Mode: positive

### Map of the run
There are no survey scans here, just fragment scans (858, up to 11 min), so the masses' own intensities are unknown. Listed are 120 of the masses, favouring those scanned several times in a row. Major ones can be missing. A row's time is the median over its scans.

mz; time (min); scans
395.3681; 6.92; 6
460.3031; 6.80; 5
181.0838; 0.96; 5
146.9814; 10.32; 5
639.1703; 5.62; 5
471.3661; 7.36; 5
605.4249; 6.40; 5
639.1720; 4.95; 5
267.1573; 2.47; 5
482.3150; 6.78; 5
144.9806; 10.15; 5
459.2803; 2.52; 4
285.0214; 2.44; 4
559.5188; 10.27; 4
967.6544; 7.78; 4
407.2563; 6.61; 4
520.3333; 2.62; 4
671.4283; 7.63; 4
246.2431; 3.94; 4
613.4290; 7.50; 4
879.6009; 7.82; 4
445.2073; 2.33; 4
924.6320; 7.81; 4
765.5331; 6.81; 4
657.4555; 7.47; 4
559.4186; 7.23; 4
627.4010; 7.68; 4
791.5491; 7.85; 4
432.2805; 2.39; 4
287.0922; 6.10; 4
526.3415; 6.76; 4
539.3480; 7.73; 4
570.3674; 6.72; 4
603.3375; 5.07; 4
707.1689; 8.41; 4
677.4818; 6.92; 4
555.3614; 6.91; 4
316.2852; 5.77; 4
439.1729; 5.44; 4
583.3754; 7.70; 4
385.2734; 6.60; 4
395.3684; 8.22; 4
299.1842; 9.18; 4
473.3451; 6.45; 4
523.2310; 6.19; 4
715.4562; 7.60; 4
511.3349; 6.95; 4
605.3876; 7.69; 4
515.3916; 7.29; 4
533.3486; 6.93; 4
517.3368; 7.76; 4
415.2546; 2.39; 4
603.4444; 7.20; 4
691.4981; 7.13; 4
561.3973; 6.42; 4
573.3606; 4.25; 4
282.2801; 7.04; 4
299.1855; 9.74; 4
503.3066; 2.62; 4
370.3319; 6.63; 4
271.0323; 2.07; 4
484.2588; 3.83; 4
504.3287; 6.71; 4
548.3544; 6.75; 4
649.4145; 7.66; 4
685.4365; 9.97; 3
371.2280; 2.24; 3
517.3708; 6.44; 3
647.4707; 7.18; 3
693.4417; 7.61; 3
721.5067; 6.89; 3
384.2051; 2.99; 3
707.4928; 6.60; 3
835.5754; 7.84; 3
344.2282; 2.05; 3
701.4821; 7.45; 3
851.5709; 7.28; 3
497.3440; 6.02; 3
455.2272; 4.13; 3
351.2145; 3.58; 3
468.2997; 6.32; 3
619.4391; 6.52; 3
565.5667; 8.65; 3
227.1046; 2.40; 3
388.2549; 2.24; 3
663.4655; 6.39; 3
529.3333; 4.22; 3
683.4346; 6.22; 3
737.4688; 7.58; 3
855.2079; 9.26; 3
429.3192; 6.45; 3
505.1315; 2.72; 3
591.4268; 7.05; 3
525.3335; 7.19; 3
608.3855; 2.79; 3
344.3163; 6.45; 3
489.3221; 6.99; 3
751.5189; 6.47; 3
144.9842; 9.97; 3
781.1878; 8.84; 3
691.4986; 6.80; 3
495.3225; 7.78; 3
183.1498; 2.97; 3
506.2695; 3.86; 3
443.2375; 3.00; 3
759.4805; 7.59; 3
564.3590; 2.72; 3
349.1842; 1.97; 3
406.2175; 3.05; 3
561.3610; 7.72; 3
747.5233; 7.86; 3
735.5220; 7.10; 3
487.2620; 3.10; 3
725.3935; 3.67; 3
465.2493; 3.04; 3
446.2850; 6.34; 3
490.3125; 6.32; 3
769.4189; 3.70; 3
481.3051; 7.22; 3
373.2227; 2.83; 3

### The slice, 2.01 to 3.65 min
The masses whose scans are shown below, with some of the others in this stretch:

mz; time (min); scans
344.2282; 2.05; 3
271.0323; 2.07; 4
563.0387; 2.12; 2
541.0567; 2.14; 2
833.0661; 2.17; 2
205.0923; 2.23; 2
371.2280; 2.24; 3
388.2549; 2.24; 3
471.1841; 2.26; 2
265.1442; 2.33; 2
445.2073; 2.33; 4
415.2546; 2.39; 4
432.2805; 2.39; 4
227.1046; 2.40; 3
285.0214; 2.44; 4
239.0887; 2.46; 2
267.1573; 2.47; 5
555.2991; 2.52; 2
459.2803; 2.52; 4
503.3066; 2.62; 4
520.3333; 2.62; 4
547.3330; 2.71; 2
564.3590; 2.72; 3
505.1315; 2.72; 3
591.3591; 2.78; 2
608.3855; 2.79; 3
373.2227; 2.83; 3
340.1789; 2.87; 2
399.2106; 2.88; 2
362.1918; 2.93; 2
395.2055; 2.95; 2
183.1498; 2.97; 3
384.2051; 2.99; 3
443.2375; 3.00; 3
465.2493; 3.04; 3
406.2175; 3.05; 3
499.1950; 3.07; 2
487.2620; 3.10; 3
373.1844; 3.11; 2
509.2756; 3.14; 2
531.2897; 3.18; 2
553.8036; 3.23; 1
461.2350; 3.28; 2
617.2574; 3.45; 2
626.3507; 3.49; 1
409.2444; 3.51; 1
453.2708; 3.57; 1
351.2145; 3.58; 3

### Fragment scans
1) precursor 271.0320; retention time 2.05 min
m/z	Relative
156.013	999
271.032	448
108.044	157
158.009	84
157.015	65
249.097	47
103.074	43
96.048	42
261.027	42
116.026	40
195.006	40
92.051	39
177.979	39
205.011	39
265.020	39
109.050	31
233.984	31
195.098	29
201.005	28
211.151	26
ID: Neutral formula C9H10N4O2S2 ([M+H]+); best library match sulfamethizole, SMILES Cc1nnc(NS(=O)(=O)c2ccc(N)cc2)s1. Compound class: Benzenoids / Benzene and substituted derivatives.
Peaks:
- 271.032 C9H11N4O2S2+ precursor
- 158.009 C6H8NS2+
- 108.044 C6H6NO+

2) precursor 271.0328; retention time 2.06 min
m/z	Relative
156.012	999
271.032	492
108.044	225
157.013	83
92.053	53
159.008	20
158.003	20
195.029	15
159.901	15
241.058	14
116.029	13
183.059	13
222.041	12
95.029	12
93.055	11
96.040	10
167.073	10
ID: Neutral formula C9H10N4O2S2 ([M+H]+); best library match sulfamethizole, SMILES N(c1nnc(C)s1)S(=O)(=O)c1ccc(N)cc1. Belongs to Benzene and substituted derivatives.
Peaks:
- 271.032 C9H11N4O2S2+ precursor
- 158.003 C4H4N3O2S+
- 156.012 C6H6NO2S+
- 108.044 C6H6NO+

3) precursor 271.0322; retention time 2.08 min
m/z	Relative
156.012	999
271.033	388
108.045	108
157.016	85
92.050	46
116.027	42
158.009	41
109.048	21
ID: Neutral formula C9H10N4O2S2 ([M+H]+); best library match sulfamethizole, SMILES Cc1nnc(NS(=O)(=O)c2ccc(N)cc2)s1. No standard was run, so an isomer is possible. Compound class: Benzenoids > Benzene and substituted derivatives.
Peaks:
- 271.033 C9H11N4O2S2+ precursor
- 158.009 C6H8NS2+
- 156.012 C6H6NO2S+
- 116.027 C3H6N3S+
- 92.050 C6H6N+

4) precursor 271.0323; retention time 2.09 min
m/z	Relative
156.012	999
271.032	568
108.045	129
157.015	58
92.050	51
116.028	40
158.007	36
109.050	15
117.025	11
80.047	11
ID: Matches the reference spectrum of sulfamethizole. Formula C9H10N4O2S2, ion [M+H]+, structure Cc1nnc(NS(=O)(=O)c2ccc(N)cc2)s1. (Benzene and substituted derivatives).
Peaks:
- 271.032 C9H11N4O2S2+ precursor
- 156.012 C6H6NO2S+
- 116.028 C3H6N3S+
- 108.045 C6H6NO+
- 92.050 C6H6N+

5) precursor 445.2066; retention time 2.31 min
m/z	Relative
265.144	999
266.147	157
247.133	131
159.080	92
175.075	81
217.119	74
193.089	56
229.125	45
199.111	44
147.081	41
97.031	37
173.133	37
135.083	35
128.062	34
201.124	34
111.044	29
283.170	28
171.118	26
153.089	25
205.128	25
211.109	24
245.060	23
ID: [M+H]+ of C21H32O10; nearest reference CC(C=CC1(O)C2(C)COC1(C)CC(OC1OC(CO)C(O)C(O)C1O)C2)=CC(=O)O, or a close isomer. (Prenol lipids).
Peaks:
- 265.144 C15H21O4+
- 247.133 C15H19O3+
- 199.111 C14H15O+
- 111.044 C6H7O2+

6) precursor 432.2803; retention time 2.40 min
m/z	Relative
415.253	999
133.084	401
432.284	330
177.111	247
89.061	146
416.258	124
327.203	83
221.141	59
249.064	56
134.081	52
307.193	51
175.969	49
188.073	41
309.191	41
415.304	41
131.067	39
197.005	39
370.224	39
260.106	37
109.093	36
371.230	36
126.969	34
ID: Composition C18H42NO10+; not identified further. Another ion of the same compound would help confirm this.
Peaks:
- 432.284 C18H42NO10+ precursor
- 415.253 C18H39O10+ (NH3 lost)
- 177.111 C8H17O4+

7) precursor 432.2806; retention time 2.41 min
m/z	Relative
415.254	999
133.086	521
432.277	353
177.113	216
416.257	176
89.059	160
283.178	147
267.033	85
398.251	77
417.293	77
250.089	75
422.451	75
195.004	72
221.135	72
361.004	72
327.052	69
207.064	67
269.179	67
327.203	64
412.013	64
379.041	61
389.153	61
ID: Composition C18H42NO10+; not identified further. Another ion of the same compound would help confirm this.
Peaks:
- 432.277 C18H42NO10+ precursor
- 415.254 C18H39O10+ (NH3 lost)
- 283.178 C15H25NO4+•
- 207.064 C11H11O4+
- 133.086 C6H13O3+
- 89.059 C4H9O2+

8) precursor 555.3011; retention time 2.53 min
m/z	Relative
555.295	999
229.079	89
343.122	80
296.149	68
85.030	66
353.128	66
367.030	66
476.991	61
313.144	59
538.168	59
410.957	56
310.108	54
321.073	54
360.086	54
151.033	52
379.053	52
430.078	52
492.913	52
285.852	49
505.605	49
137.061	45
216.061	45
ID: Best ion formula, uncertain: C23H48NaO13+. Another ion of the same compound would help confirm this.

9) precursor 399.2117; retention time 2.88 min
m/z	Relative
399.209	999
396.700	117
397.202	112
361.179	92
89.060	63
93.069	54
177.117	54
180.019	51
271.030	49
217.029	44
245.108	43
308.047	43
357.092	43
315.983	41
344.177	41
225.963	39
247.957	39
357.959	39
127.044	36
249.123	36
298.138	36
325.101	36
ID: Small ions: 93.069 C7H9+, 89.060 C4H9O2+.

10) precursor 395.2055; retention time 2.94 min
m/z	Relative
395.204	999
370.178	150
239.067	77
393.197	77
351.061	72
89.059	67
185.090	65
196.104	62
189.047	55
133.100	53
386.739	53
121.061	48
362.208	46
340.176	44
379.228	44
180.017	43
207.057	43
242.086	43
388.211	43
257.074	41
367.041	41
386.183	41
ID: Best ion formula, uncertain: C19H32NaO7+. Another ion of the same compound would help confirm this.

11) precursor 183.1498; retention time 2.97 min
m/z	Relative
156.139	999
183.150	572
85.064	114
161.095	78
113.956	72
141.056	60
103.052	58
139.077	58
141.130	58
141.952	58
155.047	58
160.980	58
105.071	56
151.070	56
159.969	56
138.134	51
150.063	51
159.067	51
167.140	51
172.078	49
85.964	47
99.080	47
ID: Composition C10H19N2O+; not identified further. A better scan would help confirm this.

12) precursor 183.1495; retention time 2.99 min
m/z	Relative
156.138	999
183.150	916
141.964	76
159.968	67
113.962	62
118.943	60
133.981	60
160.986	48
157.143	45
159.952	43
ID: Ion C10H19N2O+, likely [M+H]+ of C10H18N2O; structure open. A better scan would help confirm this.
Peaks:
- 183.150 C10H19N2O+ precursor
- 156.138 C9H18NO+ (HCN lost)

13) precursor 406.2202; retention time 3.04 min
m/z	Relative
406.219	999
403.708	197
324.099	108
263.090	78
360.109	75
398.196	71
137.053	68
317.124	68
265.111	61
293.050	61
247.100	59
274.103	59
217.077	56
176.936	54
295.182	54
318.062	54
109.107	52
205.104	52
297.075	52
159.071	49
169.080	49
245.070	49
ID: Best ion formula, uncertain: C20H33NNaO6+. Another ion of the same compound would help confirm this.

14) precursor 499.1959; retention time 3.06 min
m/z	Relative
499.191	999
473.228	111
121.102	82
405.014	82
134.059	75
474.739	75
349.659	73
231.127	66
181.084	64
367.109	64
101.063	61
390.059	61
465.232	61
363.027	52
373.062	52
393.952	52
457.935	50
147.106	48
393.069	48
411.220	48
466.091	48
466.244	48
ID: Best ion formula, uncertain: C25H32NaO9+. A better scan would help confirm this.

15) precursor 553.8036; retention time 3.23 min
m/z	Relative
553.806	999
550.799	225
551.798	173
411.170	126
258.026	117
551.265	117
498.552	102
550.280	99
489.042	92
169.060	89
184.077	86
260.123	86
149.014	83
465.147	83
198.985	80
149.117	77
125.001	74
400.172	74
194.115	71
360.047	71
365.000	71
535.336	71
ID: Small ions: 169.060 C7H9N2O3+, 149.117 C7H17O3+.

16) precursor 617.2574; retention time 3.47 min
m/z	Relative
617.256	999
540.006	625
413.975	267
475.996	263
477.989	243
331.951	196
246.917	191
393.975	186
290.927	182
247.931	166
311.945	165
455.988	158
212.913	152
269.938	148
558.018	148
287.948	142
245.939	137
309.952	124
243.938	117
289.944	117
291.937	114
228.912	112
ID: Best ion formula, uncertain: C30H42NaO12+. A better scan would help confirm this. Some main peaks are unassigned, so the spectrum may be mixed.

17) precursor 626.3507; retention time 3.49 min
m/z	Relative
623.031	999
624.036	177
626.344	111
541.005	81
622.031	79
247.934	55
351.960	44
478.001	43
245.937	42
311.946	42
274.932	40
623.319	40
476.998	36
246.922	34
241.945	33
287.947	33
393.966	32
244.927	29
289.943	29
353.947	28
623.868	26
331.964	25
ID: Best ion formula, uncertain: C30H53NNaO11+. Another ion of the same compound would help confirm this. Some main peaks are unassigned, so the spectrum may be mixed.

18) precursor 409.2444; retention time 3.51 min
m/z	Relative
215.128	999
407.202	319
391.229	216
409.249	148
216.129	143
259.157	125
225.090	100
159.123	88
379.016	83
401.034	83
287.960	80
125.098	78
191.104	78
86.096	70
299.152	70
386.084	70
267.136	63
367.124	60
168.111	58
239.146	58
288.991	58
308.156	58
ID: Ion C19H37O9+, likely [M+H]+ of C19H36O9; structure open. A better scan would help confirm this.
Peaks:
- 215.128 C11H19O4+
Structure candidates for C19H36O9 [M+H]+, most likely first:
- O=C(O)CCCCCCCC(=O)OCCOCCOCCOCCOCCO (in silico) (0.16)
- other (0.84)

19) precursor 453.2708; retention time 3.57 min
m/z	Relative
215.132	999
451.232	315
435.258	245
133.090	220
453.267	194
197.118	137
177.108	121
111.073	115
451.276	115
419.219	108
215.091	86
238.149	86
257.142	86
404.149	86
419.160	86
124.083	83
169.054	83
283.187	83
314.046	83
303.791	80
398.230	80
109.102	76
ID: Best ion formula, uncertain: C21H41O10+. A better scan would help confirm this. Some main peaks are unassigned, so the spectrum may be mixed.

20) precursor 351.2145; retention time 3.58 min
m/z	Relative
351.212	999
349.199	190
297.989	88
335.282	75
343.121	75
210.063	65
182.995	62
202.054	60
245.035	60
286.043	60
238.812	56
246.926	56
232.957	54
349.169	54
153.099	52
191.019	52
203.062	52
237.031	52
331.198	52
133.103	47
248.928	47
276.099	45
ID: Best ion formula, uncertain: C18H32NaO5+. A better scan would help confirm this.

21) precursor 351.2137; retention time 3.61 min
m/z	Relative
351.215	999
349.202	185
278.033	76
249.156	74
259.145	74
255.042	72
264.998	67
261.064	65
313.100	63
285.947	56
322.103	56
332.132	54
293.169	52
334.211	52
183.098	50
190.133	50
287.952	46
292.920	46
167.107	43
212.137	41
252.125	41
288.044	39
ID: Best ion formula, uncertain: C18H32NaO5+. A better scan would help confirm this.

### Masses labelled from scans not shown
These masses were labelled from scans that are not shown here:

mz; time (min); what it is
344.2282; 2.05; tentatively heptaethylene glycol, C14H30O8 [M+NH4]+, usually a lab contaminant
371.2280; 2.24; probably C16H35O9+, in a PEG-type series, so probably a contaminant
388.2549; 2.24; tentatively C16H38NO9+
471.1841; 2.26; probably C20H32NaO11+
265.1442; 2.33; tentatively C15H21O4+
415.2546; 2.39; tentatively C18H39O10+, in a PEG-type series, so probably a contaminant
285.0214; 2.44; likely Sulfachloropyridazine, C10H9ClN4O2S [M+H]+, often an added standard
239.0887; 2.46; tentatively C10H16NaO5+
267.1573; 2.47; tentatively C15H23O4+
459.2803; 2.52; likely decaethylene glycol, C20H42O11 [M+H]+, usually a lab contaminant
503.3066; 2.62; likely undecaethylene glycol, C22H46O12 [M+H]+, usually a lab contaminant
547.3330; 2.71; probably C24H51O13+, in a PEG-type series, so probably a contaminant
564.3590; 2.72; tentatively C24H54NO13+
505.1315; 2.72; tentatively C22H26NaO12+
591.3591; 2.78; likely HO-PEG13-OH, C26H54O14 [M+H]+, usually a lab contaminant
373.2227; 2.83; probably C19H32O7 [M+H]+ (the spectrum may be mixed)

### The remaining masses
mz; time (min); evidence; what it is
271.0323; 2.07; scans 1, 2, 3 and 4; putatively sulfamethizole, C9H10N4O2S2 [M+H]+, often an added standard
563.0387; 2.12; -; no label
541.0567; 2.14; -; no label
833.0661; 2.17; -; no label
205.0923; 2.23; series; probably a PEG-type polymer or detergent, in a series 44.026 Da apart in neutral mass
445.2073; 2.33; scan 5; tentatively CC(C=CC1(O)C2(C)COC1(C)CC(OC1OC(CO)C(O)C(O)C1O)C2)=CC(=O)O or an isomer, C21H32O10 [M+H]+
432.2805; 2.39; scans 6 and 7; probably C18H42NO10+
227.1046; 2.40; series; probably a PEG-type polymer or detergent, in a series 44.026 Da apart in neutral mass
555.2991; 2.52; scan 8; tentatively C23H48NaO13+
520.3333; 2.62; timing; probably [M+NH4]+ of the molecule that gives 503.3066 (likely undecaethylene glycol), usually a lab contaminant
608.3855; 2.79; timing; probably [M+NH4]+ of the molecule that gives 591.3591 (likely HO-PEG13-OH), usually a lab contaminant
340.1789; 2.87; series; probably a PEG-type polymer or detergent, in a series 44.026 Da apart in neutral mass
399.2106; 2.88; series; probably a PEG-type polymer or detergent, in a series 44.026 Da apart in neutral mass
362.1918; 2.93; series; probably a PEG-type polymer or detergent, in a series 44.026 Da apart in neutral mass
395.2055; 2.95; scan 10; tentatively C19H32NaO7+
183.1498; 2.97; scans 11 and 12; probably C10H18N2O [M+H]+
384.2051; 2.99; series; probably a PEG-type polymer or detergent, in a series 44.026 Da apart in neutral mass
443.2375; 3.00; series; probably a PEG-type polymer or detergent, in a series 44.026 Da apart in neutral mass
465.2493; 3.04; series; probably a PEG-type polymer or detergent, in a series 44.026 Da apart in neutral mass
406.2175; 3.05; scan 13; tentatively C20H33NNaO6+, in a PEG-type series, so probably a contaminant
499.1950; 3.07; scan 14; tentatively C25H32NaO9+
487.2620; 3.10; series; probably a PEG-type polymer or detergent, in a series 44.026 Da apart in neutral mass
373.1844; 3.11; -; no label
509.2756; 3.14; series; probably a PEG-type polymer or detergent, in a series 44.026 Da apart in neutral mass
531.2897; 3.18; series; probably a PEG-type polymer or detergent, in a series 44.026 Da apart in neutral mass
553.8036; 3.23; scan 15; no label
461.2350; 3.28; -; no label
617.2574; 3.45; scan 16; tentatively C30H42NaO12+ (the spectrum may be mixed)
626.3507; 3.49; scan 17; tentatively C30H53NNaO11+ (the spectrum may be mixed)
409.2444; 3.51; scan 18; probably C19H36O9 [M+H]+
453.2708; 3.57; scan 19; tentatively C21H41O10+ (the spectrum may be mixed)
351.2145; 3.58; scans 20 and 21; tentatively C18H32NaO5+

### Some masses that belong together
- At 2.62 min, 2 masses probably come from one molecule, likely undecaethylene glycol (C22H46O12), usually a lab contaminant: 503.3066 [M+H]+ and 520.3333 [M+NH4]+.
- At 2.78 min, 2 masses probably come from one molecule, likely HO-PEG13-OH (C26H54O14), usually a lab contaminant: 591.3591 [M+H]+ and 608.3855 [M+NH4]+.